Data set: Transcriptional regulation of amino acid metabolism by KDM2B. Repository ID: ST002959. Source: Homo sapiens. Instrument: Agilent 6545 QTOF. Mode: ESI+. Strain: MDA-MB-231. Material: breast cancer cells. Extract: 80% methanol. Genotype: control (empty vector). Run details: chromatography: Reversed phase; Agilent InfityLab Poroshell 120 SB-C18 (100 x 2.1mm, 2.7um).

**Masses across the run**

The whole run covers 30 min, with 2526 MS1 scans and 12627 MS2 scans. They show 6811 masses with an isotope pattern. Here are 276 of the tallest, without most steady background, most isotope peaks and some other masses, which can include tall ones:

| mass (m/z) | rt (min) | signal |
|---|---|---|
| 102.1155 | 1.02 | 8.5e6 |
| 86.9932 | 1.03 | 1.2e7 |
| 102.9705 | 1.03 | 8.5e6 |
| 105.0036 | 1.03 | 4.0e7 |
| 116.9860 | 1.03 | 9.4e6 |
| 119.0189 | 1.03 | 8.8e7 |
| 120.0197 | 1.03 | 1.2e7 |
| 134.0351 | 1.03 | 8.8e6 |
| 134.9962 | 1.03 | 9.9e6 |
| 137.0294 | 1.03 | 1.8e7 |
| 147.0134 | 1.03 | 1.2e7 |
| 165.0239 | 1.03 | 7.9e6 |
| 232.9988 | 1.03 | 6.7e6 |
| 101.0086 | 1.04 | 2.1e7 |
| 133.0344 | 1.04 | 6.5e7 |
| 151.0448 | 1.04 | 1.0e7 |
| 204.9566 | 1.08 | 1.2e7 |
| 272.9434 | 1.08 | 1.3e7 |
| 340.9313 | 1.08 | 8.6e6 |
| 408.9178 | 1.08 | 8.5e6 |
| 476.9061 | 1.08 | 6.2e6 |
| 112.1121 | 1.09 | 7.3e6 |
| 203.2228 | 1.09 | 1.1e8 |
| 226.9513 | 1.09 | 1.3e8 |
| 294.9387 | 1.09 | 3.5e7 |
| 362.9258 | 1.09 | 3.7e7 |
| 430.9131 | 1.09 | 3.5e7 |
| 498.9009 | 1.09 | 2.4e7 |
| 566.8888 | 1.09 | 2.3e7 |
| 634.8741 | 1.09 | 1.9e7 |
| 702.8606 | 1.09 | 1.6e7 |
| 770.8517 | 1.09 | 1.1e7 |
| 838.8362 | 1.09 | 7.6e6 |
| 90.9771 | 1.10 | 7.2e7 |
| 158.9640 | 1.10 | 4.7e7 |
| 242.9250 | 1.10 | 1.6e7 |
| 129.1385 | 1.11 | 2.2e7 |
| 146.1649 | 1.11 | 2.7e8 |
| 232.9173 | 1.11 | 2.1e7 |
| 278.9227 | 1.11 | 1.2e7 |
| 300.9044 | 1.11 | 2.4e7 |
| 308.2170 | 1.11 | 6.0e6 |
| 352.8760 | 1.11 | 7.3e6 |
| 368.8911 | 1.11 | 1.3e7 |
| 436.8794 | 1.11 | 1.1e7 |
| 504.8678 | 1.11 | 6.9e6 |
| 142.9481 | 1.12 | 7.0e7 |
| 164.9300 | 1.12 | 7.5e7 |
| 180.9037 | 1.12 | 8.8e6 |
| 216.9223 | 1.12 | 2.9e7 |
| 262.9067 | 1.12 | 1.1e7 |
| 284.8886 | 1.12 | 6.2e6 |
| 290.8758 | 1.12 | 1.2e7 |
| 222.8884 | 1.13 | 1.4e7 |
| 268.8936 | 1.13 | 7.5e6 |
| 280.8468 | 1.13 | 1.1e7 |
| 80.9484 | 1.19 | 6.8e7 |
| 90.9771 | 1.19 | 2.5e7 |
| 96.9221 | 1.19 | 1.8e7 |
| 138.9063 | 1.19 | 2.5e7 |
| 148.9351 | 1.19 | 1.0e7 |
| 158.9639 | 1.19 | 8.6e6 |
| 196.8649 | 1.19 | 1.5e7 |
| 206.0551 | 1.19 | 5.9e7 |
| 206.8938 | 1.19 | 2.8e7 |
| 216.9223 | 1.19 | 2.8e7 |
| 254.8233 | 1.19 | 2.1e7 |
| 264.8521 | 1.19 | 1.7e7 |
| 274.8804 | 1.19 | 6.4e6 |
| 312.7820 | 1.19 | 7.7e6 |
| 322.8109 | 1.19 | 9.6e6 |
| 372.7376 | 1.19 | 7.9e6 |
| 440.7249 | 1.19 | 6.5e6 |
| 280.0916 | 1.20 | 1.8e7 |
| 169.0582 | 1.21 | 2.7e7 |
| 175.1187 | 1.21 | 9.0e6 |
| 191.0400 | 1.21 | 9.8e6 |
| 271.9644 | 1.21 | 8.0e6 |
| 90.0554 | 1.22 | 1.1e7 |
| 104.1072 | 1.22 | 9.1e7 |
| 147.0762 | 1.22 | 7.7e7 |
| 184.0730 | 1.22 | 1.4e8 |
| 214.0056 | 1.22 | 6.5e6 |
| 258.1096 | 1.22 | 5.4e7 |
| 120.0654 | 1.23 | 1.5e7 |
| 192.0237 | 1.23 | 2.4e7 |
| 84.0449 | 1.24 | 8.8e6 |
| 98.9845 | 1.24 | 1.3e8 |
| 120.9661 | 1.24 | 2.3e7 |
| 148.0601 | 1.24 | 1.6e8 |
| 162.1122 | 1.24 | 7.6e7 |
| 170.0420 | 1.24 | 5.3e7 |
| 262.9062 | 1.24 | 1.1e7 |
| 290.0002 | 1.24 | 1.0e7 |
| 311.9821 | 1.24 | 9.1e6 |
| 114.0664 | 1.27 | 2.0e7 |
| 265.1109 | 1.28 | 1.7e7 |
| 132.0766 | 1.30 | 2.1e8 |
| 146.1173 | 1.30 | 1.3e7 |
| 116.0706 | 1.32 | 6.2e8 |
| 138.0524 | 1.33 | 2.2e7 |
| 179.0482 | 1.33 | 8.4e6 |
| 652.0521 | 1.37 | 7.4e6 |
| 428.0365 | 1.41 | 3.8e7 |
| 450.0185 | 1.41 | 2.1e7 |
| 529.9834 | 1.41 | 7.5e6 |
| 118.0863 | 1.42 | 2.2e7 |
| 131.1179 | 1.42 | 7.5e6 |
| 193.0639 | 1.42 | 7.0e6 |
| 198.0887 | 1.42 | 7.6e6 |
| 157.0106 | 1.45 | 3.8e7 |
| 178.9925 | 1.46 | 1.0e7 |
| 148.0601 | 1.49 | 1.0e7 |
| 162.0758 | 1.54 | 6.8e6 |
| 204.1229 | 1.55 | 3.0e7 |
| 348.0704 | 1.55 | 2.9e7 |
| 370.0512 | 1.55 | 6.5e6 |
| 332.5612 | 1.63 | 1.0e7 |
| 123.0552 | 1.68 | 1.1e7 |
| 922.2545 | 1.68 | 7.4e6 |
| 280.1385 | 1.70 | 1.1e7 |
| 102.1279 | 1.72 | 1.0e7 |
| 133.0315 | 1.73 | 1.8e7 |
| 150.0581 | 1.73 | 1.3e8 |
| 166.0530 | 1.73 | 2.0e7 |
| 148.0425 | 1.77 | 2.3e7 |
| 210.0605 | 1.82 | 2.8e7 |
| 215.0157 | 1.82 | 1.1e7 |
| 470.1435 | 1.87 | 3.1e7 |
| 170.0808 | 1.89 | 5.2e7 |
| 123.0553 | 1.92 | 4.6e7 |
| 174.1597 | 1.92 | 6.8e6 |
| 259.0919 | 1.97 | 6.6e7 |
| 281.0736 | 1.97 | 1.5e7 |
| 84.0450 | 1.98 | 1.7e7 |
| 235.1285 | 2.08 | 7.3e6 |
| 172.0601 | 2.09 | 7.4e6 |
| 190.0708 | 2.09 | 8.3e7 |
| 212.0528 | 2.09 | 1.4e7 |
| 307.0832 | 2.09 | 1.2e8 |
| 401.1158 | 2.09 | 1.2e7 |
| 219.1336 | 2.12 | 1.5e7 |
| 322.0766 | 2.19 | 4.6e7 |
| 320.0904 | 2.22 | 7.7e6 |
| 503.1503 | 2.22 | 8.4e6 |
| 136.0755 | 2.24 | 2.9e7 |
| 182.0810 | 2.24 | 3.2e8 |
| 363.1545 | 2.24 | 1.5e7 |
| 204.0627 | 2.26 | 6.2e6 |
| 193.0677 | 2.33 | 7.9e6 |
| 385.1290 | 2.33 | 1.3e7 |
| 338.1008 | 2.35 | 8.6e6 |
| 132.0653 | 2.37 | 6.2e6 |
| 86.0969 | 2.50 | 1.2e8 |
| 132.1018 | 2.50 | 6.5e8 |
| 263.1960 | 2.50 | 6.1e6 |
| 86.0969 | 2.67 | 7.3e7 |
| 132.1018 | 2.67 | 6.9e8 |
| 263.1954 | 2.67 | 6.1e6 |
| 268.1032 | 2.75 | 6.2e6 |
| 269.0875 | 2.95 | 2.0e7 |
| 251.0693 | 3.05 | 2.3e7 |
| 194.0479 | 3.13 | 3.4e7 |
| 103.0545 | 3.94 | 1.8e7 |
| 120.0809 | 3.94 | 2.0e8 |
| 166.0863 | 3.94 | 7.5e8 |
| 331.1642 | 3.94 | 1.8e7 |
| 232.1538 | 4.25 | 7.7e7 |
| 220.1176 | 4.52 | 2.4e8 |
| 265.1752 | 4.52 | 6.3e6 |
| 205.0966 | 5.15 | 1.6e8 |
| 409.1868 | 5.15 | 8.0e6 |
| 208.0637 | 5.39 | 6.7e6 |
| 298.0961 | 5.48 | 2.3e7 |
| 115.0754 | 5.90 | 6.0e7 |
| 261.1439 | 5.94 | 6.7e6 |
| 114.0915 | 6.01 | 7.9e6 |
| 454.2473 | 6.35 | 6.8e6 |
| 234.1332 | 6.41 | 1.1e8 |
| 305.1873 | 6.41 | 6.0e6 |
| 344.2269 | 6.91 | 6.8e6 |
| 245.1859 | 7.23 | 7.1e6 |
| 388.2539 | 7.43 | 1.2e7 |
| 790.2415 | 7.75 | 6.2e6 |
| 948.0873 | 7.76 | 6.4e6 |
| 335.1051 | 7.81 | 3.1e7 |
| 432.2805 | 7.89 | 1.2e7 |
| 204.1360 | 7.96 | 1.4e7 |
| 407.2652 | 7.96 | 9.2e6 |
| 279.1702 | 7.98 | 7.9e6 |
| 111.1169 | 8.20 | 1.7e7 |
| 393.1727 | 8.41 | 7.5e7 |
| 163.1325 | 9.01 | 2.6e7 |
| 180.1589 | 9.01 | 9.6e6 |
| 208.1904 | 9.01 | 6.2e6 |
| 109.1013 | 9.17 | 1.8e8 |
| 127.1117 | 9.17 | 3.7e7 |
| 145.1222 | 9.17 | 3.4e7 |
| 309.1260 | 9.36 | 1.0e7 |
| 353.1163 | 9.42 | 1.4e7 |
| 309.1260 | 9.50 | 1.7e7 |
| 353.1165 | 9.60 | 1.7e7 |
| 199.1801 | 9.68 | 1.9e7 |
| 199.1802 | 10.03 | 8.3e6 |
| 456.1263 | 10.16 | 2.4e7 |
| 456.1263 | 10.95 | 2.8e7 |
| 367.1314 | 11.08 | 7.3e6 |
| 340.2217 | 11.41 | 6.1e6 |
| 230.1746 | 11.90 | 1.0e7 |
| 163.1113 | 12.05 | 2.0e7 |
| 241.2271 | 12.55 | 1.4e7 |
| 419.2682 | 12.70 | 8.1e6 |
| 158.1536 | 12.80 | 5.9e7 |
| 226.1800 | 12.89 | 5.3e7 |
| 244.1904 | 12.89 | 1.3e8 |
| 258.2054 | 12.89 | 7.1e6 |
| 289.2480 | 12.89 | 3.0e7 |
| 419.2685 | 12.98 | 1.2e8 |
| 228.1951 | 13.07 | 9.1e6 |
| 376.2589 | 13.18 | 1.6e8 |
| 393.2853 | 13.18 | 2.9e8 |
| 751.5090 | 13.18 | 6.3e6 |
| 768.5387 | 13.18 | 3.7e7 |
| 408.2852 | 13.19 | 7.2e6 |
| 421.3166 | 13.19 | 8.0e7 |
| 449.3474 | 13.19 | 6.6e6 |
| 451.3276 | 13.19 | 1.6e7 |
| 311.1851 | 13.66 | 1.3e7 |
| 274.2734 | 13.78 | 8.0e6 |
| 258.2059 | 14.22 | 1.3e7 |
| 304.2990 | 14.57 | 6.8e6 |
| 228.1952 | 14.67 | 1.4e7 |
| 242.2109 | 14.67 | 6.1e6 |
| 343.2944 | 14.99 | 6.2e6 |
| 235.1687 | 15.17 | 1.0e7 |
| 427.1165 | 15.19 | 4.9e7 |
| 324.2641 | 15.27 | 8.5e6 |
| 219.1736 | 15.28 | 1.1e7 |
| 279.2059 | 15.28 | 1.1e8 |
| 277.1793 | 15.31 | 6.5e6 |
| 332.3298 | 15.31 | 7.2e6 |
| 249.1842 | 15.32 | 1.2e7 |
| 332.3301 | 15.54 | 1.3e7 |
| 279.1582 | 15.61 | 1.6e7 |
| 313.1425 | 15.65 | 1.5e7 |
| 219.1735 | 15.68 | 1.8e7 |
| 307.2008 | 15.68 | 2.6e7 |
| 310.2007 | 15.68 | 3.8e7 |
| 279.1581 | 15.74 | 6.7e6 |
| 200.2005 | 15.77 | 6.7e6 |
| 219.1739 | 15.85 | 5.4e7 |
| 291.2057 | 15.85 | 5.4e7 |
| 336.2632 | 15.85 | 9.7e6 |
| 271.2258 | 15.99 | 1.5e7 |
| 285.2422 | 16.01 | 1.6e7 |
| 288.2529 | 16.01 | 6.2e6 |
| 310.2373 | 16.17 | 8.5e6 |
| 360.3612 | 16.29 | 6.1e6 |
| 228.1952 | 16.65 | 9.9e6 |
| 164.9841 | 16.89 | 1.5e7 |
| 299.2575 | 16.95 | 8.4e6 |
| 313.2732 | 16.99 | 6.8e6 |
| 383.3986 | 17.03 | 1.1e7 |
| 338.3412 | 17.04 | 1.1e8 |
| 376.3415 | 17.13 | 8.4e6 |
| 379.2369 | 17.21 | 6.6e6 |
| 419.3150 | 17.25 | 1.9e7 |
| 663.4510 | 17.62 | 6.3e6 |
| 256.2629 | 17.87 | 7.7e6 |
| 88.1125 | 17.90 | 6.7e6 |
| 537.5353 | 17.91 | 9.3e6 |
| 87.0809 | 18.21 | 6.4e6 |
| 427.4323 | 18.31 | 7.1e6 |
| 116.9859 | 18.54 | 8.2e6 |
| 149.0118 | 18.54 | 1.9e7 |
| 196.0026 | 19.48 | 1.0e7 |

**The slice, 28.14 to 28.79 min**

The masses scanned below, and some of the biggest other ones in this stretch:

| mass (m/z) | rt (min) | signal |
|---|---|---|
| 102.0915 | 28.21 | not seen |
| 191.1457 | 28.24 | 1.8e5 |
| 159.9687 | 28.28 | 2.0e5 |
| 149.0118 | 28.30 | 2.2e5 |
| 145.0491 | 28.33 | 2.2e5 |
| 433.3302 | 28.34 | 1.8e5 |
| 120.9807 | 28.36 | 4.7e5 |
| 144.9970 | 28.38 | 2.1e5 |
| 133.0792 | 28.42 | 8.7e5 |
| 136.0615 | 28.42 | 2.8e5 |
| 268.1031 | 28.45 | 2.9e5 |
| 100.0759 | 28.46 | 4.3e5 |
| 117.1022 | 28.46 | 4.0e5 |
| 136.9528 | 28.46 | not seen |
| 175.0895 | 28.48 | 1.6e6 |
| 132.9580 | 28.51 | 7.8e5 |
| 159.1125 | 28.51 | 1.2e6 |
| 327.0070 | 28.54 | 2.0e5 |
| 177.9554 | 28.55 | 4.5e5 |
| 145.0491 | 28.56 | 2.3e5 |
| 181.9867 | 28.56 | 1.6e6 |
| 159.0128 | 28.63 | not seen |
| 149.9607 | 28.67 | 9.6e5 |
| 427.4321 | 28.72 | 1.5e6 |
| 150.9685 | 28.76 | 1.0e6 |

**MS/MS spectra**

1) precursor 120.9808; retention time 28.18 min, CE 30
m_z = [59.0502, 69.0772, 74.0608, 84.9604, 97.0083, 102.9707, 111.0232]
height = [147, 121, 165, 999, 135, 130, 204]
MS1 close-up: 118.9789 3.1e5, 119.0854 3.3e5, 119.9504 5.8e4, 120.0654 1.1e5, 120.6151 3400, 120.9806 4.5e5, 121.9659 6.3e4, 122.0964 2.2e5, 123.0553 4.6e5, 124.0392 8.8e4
Reads as calcium adduct ion (CaC2H4NONa+). A better scan would help confirm this.

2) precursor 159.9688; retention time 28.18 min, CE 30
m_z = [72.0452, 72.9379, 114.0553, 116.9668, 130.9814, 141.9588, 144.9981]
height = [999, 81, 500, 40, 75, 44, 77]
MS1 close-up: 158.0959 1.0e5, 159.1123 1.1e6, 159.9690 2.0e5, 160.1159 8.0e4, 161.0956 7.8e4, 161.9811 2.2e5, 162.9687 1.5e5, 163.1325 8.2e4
Reads as inorganic or metal-containing ion. A better scan would help confirm this.

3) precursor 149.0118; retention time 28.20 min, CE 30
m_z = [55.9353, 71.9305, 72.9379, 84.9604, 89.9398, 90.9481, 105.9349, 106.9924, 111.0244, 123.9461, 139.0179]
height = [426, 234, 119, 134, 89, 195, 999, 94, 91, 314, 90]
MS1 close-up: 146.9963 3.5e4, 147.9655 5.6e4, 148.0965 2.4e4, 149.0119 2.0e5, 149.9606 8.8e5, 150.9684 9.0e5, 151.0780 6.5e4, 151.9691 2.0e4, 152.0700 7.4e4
Reads as inorganic or metal-containing ion.

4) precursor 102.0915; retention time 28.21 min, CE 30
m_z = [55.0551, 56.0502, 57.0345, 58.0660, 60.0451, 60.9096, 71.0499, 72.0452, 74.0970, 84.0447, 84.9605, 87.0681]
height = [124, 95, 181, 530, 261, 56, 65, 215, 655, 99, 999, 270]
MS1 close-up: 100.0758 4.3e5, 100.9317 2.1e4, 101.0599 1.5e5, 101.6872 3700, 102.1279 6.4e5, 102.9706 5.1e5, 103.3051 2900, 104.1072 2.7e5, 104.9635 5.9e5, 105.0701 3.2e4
Tentative composition C5H12NO+.
Fragment ions: 55.0551 C4H7+ | 56.0502 C3H6N+ | 57.0345 C3H5O+ | 58.0660 C3H8N+ | 60.0451 C2H6NO+ | 71.0499 C4H7O+ | 72.0452 C3H6NO+ | 74.0970 C4H12N+

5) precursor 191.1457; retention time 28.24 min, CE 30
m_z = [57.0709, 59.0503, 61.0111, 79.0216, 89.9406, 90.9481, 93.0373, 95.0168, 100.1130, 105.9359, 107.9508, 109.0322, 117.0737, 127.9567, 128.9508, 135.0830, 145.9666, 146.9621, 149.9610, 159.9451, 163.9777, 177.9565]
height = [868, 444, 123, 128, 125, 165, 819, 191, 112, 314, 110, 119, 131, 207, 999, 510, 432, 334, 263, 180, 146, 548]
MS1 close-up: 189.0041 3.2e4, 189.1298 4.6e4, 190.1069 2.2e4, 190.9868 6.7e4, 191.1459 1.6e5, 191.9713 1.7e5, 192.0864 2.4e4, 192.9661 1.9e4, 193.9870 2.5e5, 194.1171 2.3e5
Neutral losses: C4H8 to 135.0830.

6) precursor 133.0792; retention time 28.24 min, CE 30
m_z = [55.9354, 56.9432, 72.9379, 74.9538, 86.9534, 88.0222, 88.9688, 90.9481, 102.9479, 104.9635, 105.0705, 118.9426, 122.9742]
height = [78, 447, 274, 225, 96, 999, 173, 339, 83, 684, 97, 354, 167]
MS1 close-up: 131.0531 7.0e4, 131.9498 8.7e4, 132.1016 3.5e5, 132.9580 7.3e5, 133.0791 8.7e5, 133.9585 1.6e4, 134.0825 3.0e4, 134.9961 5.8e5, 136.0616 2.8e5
Tentative composition C5H13N2S+. Some main peaks are unassigned, so the spectrum may be mixed.

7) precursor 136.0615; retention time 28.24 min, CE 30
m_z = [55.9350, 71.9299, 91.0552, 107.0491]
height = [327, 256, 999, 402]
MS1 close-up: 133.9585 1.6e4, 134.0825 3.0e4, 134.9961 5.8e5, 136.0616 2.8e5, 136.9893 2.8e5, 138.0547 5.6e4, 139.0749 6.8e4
Tentative composition C5H6N5+. Possibly formed in the source.

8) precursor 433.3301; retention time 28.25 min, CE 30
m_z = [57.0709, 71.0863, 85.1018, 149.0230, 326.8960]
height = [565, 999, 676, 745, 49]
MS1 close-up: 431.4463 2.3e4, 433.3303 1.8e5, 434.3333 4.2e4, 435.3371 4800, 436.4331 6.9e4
Tentative composition C27H45O4+. This spectrum alone may not be enough to confirm it.
Fragment ions: 57.0709 C4H9+ | 71.0863 C5H11+ | 85.1018 C6H13+ | 149.0230 C8H5O3+

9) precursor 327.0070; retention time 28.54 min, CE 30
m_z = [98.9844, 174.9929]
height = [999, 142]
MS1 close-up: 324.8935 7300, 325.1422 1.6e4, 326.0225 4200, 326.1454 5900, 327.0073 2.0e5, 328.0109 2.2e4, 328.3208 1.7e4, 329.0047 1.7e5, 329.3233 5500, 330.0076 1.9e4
Tentative composition C9H19Cl3O4P+.
Candidates for C9H18Cl3O4P [M+H]+, with the chance of each: Tris(2-chloropropyl) phosphate, CC(Cl)COP(=O)(OCC(C)Cl)OCC(C)Cl (0.19) | Tris(1-chloro-2-propyl)phosphate, CC(CCl)OP(=O)(OC(C)CCl)OC(C)CCl (0.17) | bis(1-chloropropan-2-yl) 2-chloropropyl phosphate, CC(Cl)COP(=O)(OC(C)CCl)OC(C)CCl (0.06) | 1-chloropropan-2-yl bis(2-chloropropyl) phosphate, CC(Cl)COP(=O)(OCC(C)Cl)OC(C)CCl (0.04) | Tris(3-chloropropyl) phosphate, O=P(OCCCCl)(OCCCCl)OCCCCl (0.04) | none of these (0.50)

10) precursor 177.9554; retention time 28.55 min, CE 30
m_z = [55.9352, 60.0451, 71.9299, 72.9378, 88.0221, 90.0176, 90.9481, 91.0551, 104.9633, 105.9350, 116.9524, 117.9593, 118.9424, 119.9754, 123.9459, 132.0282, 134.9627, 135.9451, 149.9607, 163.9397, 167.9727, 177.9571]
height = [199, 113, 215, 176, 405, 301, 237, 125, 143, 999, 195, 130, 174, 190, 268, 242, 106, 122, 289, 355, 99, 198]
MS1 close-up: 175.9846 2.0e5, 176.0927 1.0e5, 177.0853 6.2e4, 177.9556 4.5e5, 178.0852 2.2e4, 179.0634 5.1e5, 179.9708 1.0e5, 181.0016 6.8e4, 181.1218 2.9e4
Reads as inorganic or metal-containing ion.

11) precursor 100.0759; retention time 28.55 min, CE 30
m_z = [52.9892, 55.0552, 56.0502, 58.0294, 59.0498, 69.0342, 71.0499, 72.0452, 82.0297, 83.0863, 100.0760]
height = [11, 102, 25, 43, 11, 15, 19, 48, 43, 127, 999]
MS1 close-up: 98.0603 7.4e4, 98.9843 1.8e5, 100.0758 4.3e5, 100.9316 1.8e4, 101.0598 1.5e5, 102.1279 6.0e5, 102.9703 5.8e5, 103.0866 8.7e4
Tentative composition C5H10NO+.
Fragment ions: 55.0552 C4H7+ | 56.0502 C3H6N+ | 58.0294 C2H4NO+ | 59.0498 C3H7O+ | 69.0342 C4H5O+ | 71.0499 C4H7O+ | 72.0452 C3H6NO+ | 100.0760 precursor

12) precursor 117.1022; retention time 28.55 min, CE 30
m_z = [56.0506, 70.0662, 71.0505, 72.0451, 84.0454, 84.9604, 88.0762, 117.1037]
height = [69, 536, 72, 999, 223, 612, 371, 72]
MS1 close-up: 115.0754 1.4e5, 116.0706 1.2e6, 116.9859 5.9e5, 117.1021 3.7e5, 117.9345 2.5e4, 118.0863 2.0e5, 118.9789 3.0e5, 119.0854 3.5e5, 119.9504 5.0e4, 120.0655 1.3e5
Ion C5H13N2O+, likely [M+H]+ of C5H12N2O; structure open. A better scan would help confirm this. The spectrum may be mixed.
Candidates for C5H12N2O [M+H]+, with the chance of each: Tetramethylurea, CN(C)C(=O)N(C)C (0.48) | 3-amino-N,N-dimethylpropanamide, CN(C)C(=O)CCN (0.03) | none of these (0.49)
Fragment ions: 56.0506 C3H6N+ | 70.0662 C4H8N+ | 72.0451 C3H6NO+ | 88.0762 C4H10NO+ | 117.1037 precursor

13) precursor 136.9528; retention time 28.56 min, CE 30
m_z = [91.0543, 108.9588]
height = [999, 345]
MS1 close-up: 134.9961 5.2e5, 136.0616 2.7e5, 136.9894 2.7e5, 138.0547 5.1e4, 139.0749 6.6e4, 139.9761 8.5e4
Reads as iron adduct ion (FeCH5O4+). A better scan would help confirm this.

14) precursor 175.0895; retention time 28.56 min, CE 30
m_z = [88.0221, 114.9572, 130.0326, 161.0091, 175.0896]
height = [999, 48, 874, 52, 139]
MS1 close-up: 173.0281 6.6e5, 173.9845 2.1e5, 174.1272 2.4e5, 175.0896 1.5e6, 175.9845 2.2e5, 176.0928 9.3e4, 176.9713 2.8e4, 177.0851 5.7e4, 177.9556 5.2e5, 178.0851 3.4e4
Ion C7H15N2OS+, likely [M+H]+ of C7H14N2OS; structure open.
Candidates for C7H14N2OS [M+H]+, with the chance of each: N,N-dimethylmorpholine-4-carbothioamide, CN(C)C(=S)N1CCOCC1 (0.36) | none of these (0.64)
Fragment ions: 88.0221 C3H6NS+ | 130.0326 C5H8NOS+ | 175.0896 precursor

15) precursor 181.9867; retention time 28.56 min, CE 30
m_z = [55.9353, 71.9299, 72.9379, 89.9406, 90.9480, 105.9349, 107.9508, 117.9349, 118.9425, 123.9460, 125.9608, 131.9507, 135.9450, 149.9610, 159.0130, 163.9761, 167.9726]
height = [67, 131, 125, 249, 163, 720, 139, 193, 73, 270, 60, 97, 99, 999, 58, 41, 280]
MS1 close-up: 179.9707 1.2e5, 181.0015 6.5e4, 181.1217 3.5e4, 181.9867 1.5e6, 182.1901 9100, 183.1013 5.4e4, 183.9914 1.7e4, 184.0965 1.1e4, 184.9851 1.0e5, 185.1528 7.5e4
Reads as inorganic or metal-containing ion.

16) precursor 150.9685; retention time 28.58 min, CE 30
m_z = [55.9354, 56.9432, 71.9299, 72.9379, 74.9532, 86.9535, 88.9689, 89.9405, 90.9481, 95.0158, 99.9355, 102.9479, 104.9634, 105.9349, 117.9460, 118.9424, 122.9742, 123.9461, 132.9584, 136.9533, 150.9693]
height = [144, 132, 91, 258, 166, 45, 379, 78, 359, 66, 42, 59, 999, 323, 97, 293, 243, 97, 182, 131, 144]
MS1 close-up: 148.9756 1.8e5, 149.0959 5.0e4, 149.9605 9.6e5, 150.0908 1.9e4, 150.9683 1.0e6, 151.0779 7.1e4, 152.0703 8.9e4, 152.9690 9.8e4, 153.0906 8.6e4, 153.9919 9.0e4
Reads as inorganic or metal-containing ion.

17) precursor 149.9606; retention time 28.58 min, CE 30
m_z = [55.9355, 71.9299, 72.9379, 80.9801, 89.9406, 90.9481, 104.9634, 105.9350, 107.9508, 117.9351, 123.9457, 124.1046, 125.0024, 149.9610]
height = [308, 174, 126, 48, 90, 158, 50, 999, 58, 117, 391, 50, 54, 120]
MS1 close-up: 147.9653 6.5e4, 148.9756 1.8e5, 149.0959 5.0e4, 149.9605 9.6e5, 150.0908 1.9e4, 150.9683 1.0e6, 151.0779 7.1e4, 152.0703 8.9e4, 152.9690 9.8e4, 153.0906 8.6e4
Reads as inorganic or metal-containing ion.

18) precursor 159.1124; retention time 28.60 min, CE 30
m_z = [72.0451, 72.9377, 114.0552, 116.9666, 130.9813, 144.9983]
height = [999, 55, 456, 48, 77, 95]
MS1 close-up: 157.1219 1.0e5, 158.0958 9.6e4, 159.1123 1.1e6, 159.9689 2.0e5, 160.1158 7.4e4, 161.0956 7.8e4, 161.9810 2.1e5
[M+H]+ of C7H14N2O2; a weak lead is N,N-dimethylmorpholine-4-carboxamide, CN(C)C(=O)N1CCOCC1 or something close to it.
Candidates for C7H14N2O2 [M+H]+, with the chance of each: N,N-dimethylmorpholine-4-carboxamide, CN(C)C(=O)N1CCOCC1 (0.48) | none of these (0.52)
Fragment ions: 72.0451 C3H6NO+ | 114.0552 C5H8NO2+

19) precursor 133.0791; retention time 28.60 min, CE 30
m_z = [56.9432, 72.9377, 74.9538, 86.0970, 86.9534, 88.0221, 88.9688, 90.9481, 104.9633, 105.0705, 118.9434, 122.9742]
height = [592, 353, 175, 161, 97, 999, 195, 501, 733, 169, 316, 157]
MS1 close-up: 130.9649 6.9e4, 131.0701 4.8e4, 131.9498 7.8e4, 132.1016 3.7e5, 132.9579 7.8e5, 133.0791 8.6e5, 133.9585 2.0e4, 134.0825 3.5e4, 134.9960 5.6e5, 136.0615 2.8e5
Tentative composition C5H13N2S+. Some main peaks are unassigned, so the spectrum may be mixed.

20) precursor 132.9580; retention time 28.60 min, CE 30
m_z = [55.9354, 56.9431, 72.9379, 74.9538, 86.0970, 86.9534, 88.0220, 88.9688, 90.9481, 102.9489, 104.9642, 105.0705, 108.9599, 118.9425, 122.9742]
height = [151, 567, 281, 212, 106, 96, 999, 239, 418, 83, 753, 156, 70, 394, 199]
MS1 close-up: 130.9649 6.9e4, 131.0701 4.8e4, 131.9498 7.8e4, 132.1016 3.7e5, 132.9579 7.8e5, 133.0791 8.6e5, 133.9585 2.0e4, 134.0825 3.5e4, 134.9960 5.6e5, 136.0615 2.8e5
Reads as inorganic or metal-containing ion. The spectrum may be mixed.

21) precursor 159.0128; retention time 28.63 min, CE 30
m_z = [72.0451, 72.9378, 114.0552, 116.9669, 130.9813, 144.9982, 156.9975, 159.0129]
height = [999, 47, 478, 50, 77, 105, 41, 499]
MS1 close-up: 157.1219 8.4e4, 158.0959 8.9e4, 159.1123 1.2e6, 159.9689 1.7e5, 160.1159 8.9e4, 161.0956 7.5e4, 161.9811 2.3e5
Reads as inorganic or metal-containing ion. A better scan would help confirm this.

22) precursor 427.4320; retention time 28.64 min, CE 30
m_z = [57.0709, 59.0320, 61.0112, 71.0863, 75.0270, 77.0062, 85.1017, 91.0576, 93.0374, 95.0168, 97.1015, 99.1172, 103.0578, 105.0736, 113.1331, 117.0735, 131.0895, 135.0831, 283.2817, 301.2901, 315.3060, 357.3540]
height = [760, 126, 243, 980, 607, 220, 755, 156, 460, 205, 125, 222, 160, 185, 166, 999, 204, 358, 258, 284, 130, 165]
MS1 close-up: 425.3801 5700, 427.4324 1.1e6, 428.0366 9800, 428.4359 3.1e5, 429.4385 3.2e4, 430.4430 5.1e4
Low-mass fragments fit 113.1331 C8H17+, 99.1172 C7H15+, 97.1015 C7H13+, 85.1017 C6H13+, 71.0863 C5H11+.

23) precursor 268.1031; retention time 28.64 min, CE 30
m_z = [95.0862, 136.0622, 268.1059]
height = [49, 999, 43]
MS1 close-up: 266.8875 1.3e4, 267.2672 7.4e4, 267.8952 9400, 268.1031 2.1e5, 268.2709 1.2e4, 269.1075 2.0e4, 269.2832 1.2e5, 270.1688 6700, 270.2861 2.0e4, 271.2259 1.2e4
[M+H]+ of C10H13N5O4; best candidate, uncertain: Adenosine, Nc1ncnc2c1ncn2C1OC(CO)C(O)C1O. Likely class: Purine nucleosides.
Candidates for C10H13N5O4 [M+H]+, with the chance of each: Adenosine, Nc1ncnc2c1ncn2C1OC(CO)C(O)C1O (0.54) | none of these (0.46)
Fragment ions: 95.0862 C7H11+ | 136.0622 C5H6N5+ | 268.1059 precursor

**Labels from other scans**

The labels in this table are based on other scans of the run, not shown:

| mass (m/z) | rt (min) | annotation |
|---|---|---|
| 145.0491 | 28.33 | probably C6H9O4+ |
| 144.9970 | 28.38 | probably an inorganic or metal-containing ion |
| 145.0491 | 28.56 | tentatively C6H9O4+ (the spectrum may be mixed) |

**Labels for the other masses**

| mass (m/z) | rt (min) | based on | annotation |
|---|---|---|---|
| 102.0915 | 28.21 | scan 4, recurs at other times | tentatively C5H12NO+ (not in the survey scan, so doubtful) (perhaps background, or a peak's tail) |
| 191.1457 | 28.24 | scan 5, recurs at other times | not assigned (perhaps background, or a peak's tail) |
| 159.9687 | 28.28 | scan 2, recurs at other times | probably an inorganic or metal-containing ion (perhaps background, or a peak's tail) |
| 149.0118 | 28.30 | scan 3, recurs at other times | probably an inorganic or metal-containing ion (perhaps background, or a peak's tail) |
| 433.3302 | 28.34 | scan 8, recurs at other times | tentatively C27H45O4+ (perhaps background, or a peak's tail) |
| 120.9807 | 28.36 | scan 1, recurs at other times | probably a calcium adduct ion (perhaps background, or a peak's tail) |
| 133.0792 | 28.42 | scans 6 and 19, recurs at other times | tentatively C5H13N2S+ (the spectrum may be mixed) (perhaps background, or a peak's tail) |
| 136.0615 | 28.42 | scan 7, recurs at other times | tentatively C5H6N5+ (perhaps background, or a peak's tail) |
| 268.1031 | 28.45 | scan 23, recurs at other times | tentatively Adenosine, C10H13N5O4 [M+H]+ (perhaps background, or a peak's tail) |
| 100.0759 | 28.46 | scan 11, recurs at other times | tentatively C5H10NO+ (perhaps background, or a peak's tail) |
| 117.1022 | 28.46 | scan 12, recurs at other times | probably C5H12N2O [M+H]+ (the spectrum may be mixed) (perhaps background, or a peak's tail) |
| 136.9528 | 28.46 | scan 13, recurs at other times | probably an iron adduct ion (not in the survey scan, so doubtful) (perhaps background, or a peak's tail) |
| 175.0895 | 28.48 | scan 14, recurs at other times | probably C7H14N2OS [M+H]+ (perhaps background, or a peak's tail) |
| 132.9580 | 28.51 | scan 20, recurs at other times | probably an inorganic or metal-containing ion (perhaps background, or a peak's tail) |
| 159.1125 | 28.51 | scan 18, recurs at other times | tentatively N,N-dimethylmorpholine-4-carboxamide or an isomer, C7H14N2O2 [M+H]+ (perhaps background, or a peak's tail) |
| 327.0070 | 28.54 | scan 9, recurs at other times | tentatively C9H19Cl3O4P+ (perhaps background, or a peak's tail) |
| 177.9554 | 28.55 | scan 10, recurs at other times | probably an inorganic or metal-containing ion (perhaps background, or a peak's tail) |
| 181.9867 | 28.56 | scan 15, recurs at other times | probably an inorganic or metal-containing ion (perhaps background, or a peak's tail) |
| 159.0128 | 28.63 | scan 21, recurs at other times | probably an inorganic or metal-containing ion (not in the survey scan, so doubtful) (perhaps background, or a peak's tail) |
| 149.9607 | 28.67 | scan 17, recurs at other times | probably an inorganic or metal-containing ion (perhaps background, or a peak's tail) |
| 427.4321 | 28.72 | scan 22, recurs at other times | not assigned (perhaps background, or a peak's tail) |
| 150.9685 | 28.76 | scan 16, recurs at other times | probably an inorganic or metal-containing ion (perhaps background, or a peak's tail) |